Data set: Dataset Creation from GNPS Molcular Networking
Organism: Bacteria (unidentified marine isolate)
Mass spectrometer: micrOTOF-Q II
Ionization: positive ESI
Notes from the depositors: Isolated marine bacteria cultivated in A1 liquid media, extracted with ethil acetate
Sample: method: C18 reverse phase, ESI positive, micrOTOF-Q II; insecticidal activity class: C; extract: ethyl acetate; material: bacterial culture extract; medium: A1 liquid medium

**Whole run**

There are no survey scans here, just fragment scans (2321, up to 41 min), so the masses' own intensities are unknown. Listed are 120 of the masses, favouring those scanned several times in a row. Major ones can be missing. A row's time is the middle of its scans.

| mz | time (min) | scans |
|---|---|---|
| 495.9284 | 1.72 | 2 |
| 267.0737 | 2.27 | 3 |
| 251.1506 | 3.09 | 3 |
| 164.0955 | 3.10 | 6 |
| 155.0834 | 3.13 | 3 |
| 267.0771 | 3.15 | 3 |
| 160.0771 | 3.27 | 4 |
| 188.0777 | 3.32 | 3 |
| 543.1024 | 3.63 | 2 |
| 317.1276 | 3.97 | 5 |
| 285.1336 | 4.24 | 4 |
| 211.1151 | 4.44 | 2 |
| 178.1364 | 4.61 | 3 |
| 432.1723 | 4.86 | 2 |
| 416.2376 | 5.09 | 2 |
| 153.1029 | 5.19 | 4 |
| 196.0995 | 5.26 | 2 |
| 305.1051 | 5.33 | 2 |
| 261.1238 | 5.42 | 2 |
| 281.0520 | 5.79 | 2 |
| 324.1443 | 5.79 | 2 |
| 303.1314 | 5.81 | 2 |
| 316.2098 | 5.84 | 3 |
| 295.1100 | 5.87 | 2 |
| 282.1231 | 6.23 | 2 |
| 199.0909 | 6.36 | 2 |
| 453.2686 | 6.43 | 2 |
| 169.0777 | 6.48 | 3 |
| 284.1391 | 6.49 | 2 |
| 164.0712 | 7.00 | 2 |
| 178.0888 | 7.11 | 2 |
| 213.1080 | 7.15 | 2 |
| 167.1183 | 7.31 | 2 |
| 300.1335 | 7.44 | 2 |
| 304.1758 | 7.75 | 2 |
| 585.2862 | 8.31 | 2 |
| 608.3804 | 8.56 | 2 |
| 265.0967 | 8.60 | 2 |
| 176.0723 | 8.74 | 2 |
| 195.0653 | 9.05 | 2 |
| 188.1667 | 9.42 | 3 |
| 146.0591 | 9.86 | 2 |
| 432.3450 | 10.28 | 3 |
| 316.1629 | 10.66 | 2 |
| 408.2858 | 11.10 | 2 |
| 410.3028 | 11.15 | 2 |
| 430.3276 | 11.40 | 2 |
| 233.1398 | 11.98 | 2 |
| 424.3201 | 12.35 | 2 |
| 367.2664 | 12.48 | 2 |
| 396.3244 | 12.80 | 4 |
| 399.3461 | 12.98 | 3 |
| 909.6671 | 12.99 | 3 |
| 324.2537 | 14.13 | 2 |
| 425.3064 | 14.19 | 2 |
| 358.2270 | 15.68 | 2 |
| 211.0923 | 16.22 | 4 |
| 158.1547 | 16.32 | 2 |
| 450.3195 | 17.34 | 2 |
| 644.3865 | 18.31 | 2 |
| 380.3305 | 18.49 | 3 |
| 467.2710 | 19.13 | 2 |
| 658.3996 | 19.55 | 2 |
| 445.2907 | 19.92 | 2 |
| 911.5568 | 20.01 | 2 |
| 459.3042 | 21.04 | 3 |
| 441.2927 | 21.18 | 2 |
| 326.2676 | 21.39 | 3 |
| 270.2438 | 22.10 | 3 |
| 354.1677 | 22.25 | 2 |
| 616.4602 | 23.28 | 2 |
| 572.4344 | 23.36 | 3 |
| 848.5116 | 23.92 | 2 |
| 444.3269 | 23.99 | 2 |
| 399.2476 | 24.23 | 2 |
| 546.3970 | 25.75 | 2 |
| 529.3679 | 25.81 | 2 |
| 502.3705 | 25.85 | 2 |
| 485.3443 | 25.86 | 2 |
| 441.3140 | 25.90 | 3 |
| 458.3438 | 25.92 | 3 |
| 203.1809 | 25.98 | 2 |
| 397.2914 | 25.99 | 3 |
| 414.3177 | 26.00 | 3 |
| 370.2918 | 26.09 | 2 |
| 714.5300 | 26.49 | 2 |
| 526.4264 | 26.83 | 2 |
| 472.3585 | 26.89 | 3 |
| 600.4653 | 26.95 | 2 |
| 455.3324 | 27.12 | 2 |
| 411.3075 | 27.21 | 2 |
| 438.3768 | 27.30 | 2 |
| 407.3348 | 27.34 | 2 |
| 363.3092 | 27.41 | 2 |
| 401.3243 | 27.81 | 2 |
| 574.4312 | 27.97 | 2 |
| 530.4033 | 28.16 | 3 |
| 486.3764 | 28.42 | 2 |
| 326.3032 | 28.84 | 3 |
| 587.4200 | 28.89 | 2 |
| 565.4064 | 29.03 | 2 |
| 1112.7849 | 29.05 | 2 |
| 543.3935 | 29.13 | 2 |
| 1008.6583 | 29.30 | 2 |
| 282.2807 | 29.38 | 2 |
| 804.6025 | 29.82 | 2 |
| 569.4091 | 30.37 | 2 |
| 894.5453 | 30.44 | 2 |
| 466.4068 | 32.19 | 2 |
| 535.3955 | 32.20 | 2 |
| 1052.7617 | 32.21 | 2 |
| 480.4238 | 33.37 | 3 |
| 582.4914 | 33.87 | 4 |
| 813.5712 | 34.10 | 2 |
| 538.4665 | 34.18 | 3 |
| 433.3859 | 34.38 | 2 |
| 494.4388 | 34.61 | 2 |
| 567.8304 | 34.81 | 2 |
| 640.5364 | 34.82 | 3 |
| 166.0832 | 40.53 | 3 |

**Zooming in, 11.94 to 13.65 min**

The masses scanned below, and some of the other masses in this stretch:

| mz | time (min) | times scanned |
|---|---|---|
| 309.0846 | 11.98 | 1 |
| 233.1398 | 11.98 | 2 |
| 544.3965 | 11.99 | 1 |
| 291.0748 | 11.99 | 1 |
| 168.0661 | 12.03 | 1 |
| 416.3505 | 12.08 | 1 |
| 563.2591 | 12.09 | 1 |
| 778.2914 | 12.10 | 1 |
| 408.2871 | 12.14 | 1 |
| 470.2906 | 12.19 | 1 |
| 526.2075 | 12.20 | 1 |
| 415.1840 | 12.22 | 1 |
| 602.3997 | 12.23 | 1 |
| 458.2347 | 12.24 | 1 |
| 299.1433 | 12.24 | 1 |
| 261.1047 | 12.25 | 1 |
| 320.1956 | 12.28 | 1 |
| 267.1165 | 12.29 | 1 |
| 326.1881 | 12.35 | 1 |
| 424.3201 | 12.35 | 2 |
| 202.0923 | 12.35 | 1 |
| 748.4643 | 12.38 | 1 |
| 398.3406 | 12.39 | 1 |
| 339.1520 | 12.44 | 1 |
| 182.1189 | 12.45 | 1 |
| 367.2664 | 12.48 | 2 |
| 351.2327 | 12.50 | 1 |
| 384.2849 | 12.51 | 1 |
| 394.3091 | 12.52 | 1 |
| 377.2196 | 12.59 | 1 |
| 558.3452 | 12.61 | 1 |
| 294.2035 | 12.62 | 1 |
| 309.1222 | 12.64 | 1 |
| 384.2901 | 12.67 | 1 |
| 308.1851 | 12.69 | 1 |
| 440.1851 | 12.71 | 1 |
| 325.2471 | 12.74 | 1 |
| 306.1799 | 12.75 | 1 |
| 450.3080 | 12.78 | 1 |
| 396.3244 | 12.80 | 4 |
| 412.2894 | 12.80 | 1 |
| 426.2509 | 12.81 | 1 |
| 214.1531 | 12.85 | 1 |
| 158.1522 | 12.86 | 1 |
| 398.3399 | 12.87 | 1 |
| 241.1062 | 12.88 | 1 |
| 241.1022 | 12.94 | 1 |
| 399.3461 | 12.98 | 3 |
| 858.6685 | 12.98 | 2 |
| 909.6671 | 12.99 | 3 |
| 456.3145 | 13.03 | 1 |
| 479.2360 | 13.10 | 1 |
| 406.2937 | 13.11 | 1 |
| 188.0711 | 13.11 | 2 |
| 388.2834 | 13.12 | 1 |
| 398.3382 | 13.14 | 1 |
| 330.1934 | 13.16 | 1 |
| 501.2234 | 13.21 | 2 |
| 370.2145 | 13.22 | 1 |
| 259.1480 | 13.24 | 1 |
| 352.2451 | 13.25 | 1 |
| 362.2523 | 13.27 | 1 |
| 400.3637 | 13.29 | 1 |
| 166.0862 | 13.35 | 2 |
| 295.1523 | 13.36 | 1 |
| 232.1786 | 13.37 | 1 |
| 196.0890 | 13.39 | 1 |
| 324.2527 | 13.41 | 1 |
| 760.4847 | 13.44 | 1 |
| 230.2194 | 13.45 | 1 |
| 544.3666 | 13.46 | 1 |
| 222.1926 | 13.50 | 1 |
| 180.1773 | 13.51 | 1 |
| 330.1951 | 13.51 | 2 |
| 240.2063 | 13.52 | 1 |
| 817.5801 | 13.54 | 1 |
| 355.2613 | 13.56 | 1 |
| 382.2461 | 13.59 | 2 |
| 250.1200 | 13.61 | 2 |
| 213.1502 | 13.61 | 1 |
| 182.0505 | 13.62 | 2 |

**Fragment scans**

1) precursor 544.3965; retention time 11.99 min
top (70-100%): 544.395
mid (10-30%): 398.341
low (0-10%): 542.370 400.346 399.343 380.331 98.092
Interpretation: Ion formula probably C33H54NO5+.
Possible structures for C33H53NO5 [M+H]+ (probability):
- CC1CCC2C(C)C3CCC4C(CC5C4CC(O)C4CC(OC(=O)CCCCC(=O)O)CCC45C)C3CN2C1 (in silico): 0.11
- CC1CCC2C(C)C3C(CC4C5CC=C6CC(OC7OC(C)C(O)C(O)C7O)CCC6(C)C5CCC43C)N2C1 (in silico): 0.03
- other: 0.86
Peaks:
- 398.341 C27H44NO+ loss of C6H10O4
- 544.395 C33H54NO5+ precursor

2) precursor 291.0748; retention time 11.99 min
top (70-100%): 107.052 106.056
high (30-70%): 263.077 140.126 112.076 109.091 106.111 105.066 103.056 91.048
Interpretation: Ion formula probably C17H11N2O3+. This ion alone may not settle the call. Much of the strong signal is not assigned to this ion.

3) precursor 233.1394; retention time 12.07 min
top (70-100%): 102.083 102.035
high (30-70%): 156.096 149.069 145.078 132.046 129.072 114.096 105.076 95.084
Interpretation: Unassigned.

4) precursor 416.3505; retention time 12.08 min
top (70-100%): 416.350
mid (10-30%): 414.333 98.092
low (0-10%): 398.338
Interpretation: Composition C27H46NO2+; not identified further.

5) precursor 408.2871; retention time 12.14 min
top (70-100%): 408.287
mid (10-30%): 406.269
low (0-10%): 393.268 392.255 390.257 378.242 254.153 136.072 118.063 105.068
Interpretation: Ranked ion formulas (unconfirmed): C22H38N3O4+ 0.28; C27H38NO2+ 0.22.

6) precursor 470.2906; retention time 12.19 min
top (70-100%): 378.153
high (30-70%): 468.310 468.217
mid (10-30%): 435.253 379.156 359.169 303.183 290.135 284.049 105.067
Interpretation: Mass differences fit H2O + NH3 to 435.253.

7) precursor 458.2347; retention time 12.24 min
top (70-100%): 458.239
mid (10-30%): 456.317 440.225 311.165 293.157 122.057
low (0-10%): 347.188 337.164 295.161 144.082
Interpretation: Mass differences fit H2O to 440.225.

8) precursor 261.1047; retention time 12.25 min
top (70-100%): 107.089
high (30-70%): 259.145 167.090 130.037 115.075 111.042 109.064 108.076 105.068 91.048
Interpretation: No annotation.

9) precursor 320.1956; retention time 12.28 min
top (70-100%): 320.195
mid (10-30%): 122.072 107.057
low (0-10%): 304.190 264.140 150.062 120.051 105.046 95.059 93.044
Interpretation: Ranked ion formulas (unconfirmed): C17H26N3O3+ 0.29.

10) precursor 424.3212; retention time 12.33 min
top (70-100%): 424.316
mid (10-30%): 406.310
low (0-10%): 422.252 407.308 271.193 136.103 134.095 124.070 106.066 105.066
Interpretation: Mass differences fit H2O to 406.310.

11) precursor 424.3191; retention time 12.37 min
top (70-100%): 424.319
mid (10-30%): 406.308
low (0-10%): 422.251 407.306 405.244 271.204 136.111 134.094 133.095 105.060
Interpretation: Mass differences fit H2O to 406.308. Ranked ion formulas (unconfirmed): C23H42N3O4+ 0.27.

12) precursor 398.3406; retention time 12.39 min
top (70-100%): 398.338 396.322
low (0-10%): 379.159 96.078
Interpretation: Ranked ion formulas (unconfirmed): C27H44NO+ 0.47.

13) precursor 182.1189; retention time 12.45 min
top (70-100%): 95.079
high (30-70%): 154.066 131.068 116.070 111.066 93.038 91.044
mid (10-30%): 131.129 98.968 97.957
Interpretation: Unassigned.

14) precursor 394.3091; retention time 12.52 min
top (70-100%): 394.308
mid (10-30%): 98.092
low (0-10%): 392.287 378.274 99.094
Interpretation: Ion formula probably C27H40NO+. A better scan would help confirm this.

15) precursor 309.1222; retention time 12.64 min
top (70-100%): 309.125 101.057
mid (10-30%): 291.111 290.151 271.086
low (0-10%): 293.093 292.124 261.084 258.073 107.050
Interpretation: Mass differences fit H2O to 291.111.

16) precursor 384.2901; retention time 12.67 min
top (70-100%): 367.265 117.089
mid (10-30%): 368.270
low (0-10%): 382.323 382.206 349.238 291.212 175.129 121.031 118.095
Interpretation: Ranked ion formulas (unconfirmed): C25H38NO2+ 0.83. Top candidate: [M+H]+ of C25H37NO2. Under C25H38NO2+: assigned product ions: 367.265 C25H35O2+, 291.212 C22H27+, 117.089 C6H13O2+.

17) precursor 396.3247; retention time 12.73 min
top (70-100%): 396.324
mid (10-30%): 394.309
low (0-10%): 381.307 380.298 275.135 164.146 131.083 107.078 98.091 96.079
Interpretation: Composition C27H42NO+; not identified further. A better scan would help confirm this.

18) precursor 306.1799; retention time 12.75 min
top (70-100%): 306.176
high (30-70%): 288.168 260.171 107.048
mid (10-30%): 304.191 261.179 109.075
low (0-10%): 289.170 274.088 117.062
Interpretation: Mass differences fit H2O to 288.168, CH2O2 to 260.171. Ranked ion formulas (unconfirmed): C14H25N3NaO3+ 0.09.

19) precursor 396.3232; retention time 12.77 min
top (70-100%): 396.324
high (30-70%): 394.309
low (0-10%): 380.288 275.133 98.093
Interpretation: Composition C27H42NO+; not identified further.

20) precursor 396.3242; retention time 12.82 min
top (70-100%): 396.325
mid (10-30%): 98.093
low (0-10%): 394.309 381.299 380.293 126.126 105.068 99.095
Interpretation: Composition C27H42NO+; not identified further.

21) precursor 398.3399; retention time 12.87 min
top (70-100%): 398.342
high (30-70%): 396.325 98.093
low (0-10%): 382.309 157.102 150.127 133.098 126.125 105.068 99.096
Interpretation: Composition C27H44NO+; not identified further.

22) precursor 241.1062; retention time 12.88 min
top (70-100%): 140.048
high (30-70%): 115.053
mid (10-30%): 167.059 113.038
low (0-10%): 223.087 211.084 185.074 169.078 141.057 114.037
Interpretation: Ranked ion formulas (unconfirmed): C12H17O5+ 0.25.

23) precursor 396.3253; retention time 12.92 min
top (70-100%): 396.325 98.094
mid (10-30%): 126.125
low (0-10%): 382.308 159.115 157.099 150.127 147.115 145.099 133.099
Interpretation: Ion C27H42NO+, likely [M+H]+ of C27H41NO; structure open. Likely class: Steroids and steroid derivatives.
Peaks:
- 98.094 C6H12N+
- 133.099 C10H13+
- 147.115 C11H15+
- 150.127 C10H16N+
- 157.099 C12H13+
- 159.115 C12H15+
- 382.308 C26H40NO+ loss of CH2
- 396.325 C27H42NO+ precursor

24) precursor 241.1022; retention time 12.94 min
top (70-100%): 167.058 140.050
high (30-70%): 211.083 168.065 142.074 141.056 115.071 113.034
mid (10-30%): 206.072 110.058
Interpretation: Unknown.

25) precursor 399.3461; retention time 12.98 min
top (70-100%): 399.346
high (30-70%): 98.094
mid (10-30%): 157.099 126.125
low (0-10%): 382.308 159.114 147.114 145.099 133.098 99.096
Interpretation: Fragments with one fitting formula: 126.125 C8H16N+, 98.094 C6H12N+.

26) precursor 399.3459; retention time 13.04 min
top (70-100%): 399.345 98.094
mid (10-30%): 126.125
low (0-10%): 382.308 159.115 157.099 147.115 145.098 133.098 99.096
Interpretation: Ion formula probably C27H44NO+. What was isolated is the M+1 isotope of that ion.

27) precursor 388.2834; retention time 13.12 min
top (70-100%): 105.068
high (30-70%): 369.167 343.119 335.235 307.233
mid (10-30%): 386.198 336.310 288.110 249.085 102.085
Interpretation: Ion formula probably C24H38NO3+.

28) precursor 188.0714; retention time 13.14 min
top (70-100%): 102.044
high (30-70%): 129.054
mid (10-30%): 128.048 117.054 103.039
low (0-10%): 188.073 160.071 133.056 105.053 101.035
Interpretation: Mass differences fit C2H4O2 to 128.048.

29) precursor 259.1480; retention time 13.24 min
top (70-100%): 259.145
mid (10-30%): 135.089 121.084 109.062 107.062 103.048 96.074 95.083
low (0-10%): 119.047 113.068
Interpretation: Fragments with one fitting formula: 121.084 C5H13O3+, 103.048 C3H7N2O2+.

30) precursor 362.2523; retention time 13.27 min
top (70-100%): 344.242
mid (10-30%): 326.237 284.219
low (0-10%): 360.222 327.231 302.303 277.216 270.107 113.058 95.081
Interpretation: Ion formula probably C18H36NO6+. This spectrum alone may not be enough to confirm it.
Possible structures for C18H35NO6 [M+H]+ (probability):
- O=C(O)CNC(=O)CCCCCCCC(O)C(O)CCCCCCO (in silico): 0.10
- other: 0.90
Peaks:
- 113.058 C6H9O2+
- 284.219 C16H30NO3+ loss of C2H6O3
- 344.242 C18H34NO5+ loss of H2O

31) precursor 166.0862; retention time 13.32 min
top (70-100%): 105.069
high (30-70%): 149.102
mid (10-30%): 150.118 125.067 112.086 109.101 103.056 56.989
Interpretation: Ion formula probably C9H12NO2+. Much of the strong signal is not assigned to this ion.

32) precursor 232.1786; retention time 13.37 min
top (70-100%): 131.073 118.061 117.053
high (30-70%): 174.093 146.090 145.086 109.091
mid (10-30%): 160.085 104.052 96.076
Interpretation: No annotation.

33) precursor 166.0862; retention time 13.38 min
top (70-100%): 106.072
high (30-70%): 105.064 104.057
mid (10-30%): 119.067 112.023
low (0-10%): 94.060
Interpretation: Ion formula probably C9H12NO2+. A better scan would help confirm this. Much of the strong signal is not assigned to this ion.

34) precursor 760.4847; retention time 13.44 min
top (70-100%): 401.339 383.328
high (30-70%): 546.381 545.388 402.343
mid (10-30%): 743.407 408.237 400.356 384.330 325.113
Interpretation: Ion formula probably C39H70NO13+.
Peaks:
- 325.113 C12H21O10+
- 383.328 C27H43O+
- 400.356 C27H46NO+
- 401.339 C27H45O2+
- 408.237 C22H34NO6+

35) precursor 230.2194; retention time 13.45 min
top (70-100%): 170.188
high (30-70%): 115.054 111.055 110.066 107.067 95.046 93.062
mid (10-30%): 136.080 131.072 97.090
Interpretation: Fragments with one fitting formula: 170.188 C11H24N+.

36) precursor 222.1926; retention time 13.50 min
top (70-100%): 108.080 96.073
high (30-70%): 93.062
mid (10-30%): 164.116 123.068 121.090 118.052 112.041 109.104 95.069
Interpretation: Unassigned.

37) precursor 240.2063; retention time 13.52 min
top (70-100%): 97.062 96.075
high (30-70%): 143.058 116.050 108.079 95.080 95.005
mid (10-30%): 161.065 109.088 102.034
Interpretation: Not annotated.

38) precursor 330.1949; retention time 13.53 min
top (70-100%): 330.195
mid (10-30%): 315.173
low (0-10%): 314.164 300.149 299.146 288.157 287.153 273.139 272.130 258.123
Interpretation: Ranked ion formulas (unconfirmed): C22H24N3+ 0.14.

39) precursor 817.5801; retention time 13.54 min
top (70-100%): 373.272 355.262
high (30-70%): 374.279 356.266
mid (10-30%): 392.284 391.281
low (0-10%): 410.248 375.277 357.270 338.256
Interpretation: Ion formula probably C48H81O10+.
Peaks:
- 355.262 C24H35O2+
- 373.272 C24H37O3+
- 391.281 C24H39O4+

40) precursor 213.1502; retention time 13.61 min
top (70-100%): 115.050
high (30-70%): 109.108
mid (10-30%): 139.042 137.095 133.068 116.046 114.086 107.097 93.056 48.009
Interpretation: No annotation.

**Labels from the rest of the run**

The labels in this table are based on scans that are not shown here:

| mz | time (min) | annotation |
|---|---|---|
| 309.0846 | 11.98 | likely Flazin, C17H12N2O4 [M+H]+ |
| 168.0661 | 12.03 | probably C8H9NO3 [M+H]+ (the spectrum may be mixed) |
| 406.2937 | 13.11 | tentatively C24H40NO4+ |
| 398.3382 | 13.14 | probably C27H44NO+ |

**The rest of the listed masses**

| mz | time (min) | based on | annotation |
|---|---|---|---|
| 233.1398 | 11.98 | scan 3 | unknown |
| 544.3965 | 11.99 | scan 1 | tentatively C33H54NO5+ |
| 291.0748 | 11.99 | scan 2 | tentatively C17H11N2O3+ (the spectrum may be mixed) |
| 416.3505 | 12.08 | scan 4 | probably C27H46NO2+ |
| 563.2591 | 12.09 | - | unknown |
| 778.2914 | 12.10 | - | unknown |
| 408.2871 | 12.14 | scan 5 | unknown |
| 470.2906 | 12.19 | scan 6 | unknown |
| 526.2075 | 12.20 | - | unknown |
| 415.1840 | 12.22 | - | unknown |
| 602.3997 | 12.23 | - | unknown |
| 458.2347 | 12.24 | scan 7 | unknown |
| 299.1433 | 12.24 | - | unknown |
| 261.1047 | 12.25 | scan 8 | unknown |
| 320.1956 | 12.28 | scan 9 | unknown |
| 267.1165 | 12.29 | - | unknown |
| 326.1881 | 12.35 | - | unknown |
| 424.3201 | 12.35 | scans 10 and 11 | unknown |
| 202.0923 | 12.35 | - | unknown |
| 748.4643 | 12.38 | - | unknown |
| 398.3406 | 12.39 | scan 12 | unknown |
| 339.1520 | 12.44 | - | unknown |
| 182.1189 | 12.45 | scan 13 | unknown |
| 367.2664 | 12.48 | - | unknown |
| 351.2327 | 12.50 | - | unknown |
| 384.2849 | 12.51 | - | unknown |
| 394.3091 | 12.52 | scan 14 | tentatively C27H40NO+ |
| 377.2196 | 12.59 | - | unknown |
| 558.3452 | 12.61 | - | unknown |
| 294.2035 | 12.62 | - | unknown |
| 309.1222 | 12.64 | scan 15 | unknown |
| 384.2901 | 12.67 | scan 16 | unknown |
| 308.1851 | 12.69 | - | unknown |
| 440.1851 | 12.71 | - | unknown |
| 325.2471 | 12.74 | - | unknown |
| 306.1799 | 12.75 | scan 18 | unknown |
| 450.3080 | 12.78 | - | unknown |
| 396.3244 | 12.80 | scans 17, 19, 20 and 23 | probably C27H41NO [M+H]+ |
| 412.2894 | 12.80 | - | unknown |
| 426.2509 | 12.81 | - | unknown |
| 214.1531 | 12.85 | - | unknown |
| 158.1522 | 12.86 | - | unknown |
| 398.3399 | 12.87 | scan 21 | probably C27H44NO+ |
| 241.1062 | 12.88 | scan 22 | unknown |
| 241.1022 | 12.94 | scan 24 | unknown |
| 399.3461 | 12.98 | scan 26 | perhaps an isotope peak of C27H44NO+ |
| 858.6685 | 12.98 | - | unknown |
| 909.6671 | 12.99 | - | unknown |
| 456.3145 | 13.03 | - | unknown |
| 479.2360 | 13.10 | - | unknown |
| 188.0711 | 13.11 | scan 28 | unknown |
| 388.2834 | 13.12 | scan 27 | tentatively C24H38NO3+ |
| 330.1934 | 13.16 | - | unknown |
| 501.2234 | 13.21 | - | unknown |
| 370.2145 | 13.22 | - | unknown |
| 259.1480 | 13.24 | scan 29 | unknown |
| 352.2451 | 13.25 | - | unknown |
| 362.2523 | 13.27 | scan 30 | tentatively C18H36NO6+ |
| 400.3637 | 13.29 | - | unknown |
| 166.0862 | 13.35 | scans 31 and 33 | tentatively C9H12NO2+ (the spectrum may be mixed) |
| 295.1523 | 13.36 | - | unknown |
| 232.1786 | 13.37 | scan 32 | unknown |
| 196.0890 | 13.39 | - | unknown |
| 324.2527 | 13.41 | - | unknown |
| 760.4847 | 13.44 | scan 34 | tentatively C39H70NO13+ |
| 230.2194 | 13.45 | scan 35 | unknown |
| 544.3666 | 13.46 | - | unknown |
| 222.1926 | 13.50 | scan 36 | unknown |
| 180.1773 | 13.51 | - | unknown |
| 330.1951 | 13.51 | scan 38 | unknown |
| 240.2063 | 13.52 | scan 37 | unknown |
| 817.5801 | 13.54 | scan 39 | tentatively C48H81O10+ |
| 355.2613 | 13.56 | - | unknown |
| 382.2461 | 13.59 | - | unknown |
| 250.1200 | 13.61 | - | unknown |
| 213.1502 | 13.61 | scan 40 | unknown |
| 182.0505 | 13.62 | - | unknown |